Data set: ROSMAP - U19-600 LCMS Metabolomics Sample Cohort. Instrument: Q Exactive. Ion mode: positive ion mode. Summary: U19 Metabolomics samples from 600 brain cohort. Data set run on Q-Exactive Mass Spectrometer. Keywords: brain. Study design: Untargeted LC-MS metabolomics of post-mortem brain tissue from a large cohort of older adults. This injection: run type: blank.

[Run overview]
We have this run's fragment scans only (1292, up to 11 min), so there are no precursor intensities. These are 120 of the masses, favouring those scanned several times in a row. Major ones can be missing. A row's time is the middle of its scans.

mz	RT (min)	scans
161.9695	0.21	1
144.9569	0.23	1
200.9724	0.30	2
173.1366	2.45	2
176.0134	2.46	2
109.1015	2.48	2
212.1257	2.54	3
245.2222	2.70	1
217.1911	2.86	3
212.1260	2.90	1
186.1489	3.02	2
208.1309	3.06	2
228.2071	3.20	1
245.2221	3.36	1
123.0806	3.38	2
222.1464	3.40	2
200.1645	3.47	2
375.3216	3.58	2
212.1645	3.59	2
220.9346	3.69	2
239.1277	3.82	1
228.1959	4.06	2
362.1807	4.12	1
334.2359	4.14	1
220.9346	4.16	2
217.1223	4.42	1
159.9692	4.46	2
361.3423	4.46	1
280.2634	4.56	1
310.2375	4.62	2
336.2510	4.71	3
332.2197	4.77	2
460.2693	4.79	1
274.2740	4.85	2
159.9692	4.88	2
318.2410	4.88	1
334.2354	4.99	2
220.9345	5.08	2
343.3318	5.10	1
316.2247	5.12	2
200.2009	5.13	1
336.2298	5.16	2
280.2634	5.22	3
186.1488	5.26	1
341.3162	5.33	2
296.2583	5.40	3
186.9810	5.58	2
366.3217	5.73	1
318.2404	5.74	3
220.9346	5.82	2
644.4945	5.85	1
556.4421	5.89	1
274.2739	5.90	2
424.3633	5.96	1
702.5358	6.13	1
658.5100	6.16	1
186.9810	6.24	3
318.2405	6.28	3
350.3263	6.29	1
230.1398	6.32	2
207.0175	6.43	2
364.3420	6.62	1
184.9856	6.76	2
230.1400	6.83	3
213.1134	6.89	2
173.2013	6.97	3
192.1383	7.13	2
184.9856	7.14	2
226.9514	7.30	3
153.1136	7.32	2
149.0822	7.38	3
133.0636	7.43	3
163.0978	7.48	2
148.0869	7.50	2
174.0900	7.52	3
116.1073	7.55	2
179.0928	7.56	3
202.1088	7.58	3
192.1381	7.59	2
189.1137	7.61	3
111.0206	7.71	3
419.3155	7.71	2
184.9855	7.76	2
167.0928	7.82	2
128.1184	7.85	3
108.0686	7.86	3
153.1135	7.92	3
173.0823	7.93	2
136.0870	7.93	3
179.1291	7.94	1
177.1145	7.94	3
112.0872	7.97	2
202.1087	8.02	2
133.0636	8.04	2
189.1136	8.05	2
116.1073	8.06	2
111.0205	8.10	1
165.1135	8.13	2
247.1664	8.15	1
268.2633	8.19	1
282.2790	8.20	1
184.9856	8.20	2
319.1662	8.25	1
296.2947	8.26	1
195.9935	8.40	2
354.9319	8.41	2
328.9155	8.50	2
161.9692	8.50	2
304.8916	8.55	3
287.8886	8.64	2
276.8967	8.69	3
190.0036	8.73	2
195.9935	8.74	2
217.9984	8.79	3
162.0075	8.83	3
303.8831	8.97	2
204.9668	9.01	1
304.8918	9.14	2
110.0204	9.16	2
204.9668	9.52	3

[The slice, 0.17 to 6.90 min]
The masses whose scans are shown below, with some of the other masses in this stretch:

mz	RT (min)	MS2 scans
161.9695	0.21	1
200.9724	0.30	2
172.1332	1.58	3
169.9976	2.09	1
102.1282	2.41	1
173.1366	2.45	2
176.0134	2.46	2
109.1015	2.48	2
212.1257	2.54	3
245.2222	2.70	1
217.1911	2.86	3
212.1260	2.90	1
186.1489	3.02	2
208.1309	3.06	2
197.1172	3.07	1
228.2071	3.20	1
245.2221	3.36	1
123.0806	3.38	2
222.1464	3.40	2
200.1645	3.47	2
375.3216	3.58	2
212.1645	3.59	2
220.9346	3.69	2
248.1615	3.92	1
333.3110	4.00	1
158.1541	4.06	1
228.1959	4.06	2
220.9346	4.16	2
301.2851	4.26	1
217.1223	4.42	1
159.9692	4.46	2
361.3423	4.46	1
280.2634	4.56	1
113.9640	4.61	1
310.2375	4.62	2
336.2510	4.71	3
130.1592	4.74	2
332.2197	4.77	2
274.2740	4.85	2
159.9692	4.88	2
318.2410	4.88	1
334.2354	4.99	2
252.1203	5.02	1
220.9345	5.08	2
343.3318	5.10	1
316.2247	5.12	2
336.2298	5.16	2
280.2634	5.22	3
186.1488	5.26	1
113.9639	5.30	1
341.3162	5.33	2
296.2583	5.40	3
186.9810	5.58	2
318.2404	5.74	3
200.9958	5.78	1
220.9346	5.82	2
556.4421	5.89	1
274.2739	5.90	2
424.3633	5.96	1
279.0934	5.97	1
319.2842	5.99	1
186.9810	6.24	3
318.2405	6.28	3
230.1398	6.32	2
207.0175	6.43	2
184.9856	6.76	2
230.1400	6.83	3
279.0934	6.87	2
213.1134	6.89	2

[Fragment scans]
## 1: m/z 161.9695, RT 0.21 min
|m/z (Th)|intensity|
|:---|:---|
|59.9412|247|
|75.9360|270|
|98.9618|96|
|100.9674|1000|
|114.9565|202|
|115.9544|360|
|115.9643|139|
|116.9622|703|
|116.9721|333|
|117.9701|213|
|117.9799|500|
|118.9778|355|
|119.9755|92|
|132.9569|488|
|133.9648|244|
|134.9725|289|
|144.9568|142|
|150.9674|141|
Likely inorganic or metal-containing ion. Estimated probability 0.80.

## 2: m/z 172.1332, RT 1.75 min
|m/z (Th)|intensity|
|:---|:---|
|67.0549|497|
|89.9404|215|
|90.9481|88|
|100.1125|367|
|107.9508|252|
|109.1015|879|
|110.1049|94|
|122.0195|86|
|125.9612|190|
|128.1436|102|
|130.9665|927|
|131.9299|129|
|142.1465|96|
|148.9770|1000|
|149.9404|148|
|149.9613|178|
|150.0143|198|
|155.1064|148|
Ion formula C9H18NO2+; adduct and structure open. Some main peaks are unassigned, so the spectrum may be mixed.

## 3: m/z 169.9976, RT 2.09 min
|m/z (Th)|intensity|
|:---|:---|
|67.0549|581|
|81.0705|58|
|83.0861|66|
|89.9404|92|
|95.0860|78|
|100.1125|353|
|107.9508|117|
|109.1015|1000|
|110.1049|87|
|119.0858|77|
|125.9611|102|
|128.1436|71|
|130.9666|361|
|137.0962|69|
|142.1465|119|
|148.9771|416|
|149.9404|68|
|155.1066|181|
Likely inorganic or metal-containing ion. A better scan would help confirm this. Estimated probability 0.78.

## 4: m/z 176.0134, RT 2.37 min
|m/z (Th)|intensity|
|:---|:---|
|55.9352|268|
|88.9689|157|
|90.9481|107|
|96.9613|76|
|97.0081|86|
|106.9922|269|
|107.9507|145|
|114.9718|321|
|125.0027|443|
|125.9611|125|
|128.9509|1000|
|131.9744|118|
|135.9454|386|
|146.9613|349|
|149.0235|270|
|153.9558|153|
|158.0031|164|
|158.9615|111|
Likely inorganic or metal-containing ion. Estimated probability 0.80.

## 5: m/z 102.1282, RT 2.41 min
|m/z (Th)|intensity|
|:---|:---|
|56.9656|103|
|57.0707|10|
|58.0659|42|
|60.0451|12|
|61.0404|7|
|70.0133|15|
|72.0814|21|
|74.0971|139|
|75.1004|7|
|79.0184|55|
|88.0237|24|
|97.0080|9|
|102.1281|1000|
Tentatively Triethylamine, CCN(CC)CC (C6H15N, [M+H]+). Estimated probability 0.54. Class: Organonitrogen compounds.
Fragment ions: 102.1281: C6H16N+ (precursor); 74.0971: C4H12N+ (C2H4 lost); 72.0814: C4H10N+ (C2H6 lost); 58.0659: C3H8N+ (C3H8 lost); 57.0707: C4H9+ (C2H7N lost)
Ranked candidates for C6H15N [M+H]+: Triethylamine, CCN(CC)CC (0.54); none of these (0.46)

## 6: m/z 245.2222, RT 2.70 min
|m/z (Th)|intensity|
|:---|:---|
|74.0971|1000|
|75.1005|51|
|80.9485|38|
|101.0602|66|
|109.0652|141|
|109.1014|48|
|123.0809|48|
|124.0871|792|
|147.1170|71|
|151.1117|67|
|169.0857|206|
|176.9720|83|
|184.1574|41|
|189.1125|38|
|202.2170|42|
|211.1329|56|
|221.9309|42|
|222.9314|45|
No confident formula. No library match.

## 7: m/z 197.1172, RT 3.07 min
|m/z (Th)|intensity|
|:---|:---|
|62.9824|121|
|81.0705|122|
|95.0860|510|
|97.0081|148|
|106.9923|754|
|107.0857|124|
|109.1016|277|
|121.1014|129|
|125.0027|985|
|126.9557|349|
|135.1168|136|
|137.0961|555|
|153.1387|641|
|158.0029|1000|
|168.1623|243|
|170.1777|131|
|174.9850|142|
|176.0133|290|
Tentative composition C11H17O3+. A better scan would help confirm this. Some main peaks are unassigned, so the spectrum may be mixed.

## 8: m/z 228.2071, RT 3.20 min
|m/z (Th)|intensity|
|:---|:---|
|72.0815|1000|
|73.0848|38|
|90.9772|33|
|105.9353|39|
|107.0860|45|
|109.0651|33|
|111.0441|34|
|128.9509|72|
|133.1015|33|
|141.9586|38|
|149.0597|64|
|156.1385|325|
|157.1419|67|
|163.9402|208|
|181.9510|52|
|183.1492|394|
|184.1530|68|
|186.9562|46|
Tentative composition C12H26N3O+. This spectrum alone may not be enough to confirm it. Estimated probability 0.77.
Fragment ions: 183.1492: C10H19N2O+ (C2H7N lost); 156.1385: C9H18NO+ (C3H8N2 lost); 107.0860: C8H11+; 72.0815: C4H10N+

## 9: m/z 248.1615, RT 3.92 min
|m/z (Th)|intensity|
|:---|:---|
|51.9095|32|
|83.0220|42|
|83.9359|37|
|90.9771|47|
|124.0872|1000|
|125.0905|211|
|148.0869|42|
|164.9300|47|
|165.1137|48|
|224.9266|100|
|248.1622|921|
Tentative composition C13H23NNaO2+. This ion alone may not settle the call. Estimated probability 0.84.

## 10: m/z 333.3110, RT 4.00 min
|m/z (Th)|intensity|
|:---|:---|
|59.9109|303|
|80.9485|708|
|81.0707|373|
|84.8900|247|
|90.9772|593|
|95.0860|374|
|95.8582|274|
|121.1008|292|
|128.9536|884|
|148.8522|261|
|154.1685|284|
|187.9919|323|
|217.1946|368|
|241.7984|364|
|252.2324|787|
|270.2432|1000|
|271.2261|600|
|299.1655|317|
No confident formula. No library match.

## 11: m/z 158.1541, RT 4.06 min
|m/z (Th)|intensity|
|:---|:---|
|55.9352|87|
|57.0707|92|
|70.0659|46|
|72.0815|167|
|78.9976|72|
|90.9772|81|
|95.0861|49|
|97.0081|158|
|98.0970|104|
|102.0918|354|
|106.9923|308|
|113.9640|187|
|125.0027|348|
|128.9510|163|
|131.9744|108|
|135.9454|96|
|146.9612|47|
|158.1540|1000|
Ion formula C9H20NO+; adduct and structure open.

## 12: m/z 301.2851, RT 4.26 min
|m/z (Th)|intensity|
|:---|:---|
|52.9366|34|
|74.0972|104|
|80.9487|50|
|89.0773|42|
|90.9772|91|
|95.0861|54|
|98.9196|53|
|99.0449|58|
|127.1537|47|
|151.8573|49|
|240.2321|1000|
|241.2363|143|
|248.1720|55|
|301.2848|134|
Ion formula C17H37N2O2+; adduct and structure open. A better scan would help confirm this. Estimated probability 0.98.
Fragment ions: 301.2848: C17H37N2O2+ (precursor); 240.2321: C15H30NO+ (C2H7NO lost); 99.0449: C5H7O2+; 95.0861: C7H11+; 74.0972: C4H12N+
Ranked candidates for C17H36N2O2 [M+H]+: lauramidopropyl dimethylamine oxide, CCCCCCCCCCCC(=O)NCCC[N+](C)(C)[O-] (0.22); none of these (0.78)

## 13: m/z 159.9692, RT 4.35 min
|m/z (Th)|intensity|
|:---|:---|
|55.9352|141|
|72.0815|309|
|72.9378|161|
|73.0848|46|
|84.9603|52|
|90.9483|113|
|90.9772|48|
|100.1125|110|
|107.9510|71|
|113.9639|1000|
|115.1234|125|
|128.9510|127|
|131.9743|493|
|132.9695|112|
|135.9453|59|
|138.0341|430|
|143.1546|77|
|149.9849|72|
Likely inorganic or metal-containing ion. Estimated probability 0.80.

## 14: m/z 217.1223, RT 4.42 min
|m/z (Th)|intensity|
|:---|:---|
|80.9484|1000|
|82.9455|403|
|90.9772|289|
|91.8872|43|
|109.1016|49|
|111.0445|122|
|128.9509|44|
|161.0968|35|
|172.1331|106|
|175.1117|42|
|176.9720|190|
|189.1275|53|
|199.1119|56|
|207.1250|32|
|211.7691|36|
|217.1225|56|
Tentative composition C14H17O2+. Some main peaks are unassigned, so the spectrum may be mixed.

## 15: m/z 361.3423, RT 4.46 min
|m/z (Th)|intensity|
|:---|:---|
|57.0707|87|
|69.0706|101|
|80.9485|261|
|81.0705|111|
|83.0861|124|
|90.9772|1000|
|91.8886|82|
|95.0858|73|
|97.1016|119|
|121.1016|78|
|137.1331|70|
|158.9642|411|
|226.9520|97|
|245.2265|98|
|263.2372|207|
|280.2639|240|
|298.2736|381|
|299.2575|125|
No confident formula. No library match.

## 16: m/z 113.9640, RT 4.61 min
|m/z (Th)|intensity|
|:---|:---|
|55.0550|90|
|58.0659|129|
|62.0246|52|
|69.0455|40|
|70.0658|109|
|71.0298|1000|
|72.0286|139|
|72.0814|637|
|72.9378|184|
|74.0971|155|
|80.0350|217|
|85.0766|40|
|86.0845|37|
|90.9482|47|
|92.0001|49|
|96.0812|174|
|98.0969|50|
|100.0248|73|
No confident formula. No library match.

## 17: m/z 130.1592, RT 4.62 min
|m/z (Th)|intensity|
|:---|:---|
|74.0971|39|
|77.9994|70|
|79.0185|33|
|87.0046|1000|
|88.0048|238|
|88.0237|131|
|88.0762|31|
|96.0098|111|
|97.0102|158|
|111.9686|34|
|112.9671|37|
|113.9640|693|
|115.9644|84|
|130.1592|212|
Tentative composition C8H20N+. A better scan would help confirm this. Some main peaks are unassigned, so the spectrum may be mixed.

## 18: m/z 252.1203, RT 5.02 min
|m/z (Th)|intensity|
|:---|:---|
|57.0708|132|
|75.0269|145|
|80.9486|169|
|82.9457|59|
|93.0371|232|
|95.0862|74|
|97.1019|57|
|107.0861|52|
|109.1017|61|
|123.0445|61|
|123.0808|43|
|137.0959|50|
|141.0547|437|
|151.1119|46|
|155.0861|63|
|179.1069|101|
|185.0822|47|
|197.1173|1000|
No confident formula. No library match.

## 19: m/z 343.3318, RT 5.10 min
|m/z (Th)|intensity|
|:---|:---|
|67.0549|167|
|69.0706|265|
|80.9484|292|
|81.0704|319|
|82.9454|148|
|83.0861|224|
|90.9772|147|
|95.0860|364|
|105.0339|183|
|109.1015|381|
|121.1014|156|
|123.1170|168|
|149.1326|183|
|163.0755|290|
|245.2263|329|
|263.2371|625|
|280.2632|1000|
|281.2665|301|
Tentative formulas, best first: C20H43N2O2+ 0.28. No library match.

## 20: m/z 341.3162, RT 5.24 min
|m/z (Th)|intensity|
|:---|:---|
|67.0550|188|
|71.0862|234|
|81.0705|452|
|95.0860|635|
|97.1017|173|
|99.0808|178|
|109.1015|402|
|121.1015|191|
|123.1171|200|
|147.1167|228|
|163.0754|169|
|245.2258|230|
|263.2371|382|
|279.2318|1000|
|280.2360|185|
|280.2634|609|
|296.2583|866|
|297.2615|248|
Tentative composition C20H41N2O2+. This ion alone may not settle the call. Estimated probability 0.87.
Fragment ions: 296.2583: C18H34NO2+ (C2H7N lost); 280.2634: C18H34NO+ (C2H7NO lost); 263.2371: C18H31O+; 147.1167: C11H15+; 123.1171: C9H15+; 121.1015: C9H13+; 109.1015: C8H13+; 99.0808: C6H11O+; 97.1017: C7H13+; 95.0860: C7H11+; 81.0705: C6H9+; 71.0862: C5H11+; 67.0550: C5H7+

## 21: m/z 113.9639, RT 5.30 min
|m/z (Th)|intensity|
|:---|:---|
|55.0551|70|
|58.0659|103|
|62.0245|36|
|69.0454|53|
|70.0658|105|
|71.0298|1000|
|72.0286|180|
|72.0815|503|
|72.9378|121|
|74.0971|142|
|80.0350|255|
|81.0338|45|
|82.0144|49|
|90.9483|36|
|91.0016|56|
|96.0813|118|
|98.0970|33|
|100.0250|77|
No confident formula. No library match.

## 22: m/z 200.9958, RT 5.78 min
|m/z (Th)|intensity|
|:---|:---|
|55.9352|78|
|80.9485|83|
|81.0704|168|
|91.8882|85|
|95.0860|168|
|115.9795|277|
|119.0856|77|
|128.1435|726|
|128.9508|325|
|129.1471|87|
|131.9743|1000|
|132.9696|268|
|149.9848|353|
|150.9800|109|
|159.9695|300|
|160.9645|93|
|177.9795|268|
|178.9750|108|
Likely inorganic or metal-containing ion. Estimated probability 0.80.

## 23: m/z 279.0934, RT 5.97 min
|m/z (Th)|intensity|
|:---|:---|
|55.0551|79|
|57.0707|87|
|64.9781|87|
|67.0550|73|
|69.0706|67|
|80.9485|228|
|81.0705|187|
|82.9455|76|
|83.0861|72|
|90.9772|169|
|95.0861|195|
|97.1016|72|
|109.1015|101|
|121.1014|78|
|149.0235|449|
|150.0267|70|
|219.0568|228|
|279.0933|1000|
Ion formula C18H16OP+; adduct and structure open. A better scan would help confirm this.

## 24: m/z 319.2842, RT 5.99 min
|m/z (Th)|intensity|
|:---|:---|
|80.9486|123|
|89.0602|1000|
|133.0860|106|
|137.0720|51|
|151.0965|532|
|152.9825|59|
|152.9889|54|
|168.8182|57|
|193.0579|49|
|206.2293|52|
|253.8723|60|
[M+H]+ of C18H38O4; probably Triethylene Glycol Monododecyl Ether, CCCCCCCCCCCCOCCOCCOCCO or a near isomer. Estimated probability 0.77. Class: Organooxygen compounds.
Fragment ions: 151.0965: C6H15O4+

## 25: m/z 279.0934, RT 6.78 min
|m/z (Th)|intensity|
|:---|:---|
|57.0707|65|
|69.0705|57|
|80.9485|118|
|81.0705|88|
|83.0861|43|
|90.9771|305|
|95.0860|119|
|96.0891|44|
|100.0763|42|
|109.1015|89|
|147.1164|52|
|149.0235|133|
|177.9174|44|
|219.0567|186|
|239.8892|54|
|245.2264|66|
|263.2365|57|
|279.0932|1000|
Tentative composition C18H16OP+. A better scan would help confirm this.

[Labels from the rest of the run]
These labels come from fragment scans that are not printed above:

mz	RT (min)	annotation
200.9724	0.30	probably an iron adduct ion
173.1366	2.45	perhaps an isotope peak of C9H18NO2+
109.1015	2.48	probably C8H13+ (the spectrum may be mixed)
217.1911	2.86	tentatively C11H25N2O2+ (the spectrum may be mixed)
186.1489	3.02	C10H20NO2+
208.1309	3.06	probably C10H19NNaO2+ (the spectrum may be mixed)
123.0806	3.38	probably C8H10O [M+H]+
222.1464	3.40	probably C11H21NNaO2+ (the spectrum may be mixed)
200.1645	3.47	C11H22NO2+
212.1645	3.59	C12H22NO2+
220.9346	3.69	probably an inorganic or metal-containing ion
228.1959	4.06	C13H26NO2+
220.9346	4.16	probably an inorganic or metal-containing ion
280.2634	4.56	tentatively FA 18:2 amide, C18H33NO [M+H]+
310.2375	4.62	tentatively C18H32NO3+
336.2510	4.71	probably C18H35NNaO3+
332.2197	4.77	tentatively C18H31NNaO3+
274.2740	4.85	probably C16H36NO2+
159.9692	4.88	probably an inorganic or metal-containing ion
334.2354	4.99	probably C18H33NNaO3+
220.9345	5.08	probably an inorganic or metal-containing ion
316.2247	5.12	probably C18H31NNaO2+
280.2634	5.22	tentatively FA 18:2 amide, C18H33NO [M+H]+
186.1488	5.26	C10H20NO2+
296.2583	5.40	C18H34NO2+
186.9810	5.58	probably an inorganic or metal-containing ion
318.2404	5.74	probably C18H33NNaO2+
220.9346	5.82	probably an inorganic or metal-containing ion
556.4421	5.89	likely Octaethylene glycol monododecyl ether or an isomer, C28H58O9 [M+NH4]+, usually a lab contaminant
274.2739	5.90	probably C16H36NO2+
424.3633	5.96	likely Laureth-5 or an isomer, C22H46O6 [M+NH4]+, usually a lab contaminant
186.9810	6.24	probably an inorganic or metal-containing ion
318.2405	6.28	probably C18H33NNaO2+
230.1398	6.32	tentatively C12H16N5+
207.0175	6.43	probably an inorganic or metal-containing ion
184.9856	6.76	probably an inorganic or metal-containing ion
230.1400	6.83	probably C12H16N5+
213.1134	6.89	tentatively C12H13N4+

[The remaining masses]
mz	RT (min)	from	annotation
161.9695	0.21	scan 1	probably an inorganic or metal-containing ion
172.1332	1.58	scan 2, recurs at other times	probably C9H18NO2+ (the spectrum may be mixed) (perhaps background, or a peak's tail)
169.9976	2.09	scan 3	probably an inorganic or metal-containing ion
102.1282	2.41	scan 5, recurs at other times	tentatively Triethylamine, C6H15N [M+H]+, usually a lab contaminant (perhaps background, or a peak's tail)
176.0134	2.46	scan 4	probably an inorganic or metal-containing ion
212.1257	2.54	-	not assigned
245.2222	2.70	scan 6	not assigned
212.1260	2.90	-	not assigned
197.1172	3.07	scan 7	tentatively C11H17O3+ (the spectrum may be mixed)
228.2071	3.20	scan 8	tentatively C12H26N3O+
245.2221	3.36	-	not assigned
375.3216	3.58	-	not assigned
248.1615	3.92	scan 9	tentatively C13H23NNaO2+
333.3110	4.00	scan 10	not assigned
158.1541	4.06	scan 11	probably C9H20NO+
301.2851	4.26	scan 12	probably C17H37N2O2+
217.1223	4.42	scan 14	tentatively C14H17O2+ (the spectrum may be mixed)
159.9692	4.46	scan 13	probably an inorganic or metal-containing ion
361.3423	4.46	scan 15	not assigned
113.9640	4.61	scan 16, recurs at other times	not assigned (perhaps background, or a peak's tail)
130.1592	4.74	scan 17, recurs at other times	tentatively C8H20N+ (the spectrum may be mixed) (perhaps background, or a peak's tail)
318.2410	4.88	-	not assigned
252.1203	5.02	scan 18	not assigned
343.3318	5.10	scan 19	not assigned
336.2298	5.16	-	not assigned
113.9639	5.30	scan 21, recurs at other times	not assigned (perhaps background, or a peak's tail)
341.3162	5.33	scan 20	tentatively C20H41N2O2+
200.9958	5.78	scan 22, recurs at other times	probably an inorganic or metal-containing ion (perhaps background, or a peak's tail)
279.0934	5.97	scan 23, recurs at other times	probably C18H16OP+ (perhaps background, or a peak's tail)
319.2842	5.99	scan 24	likely Triethylene Glycol Monododecyl Ether or an isomer, C18H38O4 [M+H]+, usually a lab contaminant
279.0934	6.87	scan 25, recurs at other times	tentatively C18H16OP+ (perhaps background, or a peak's tail)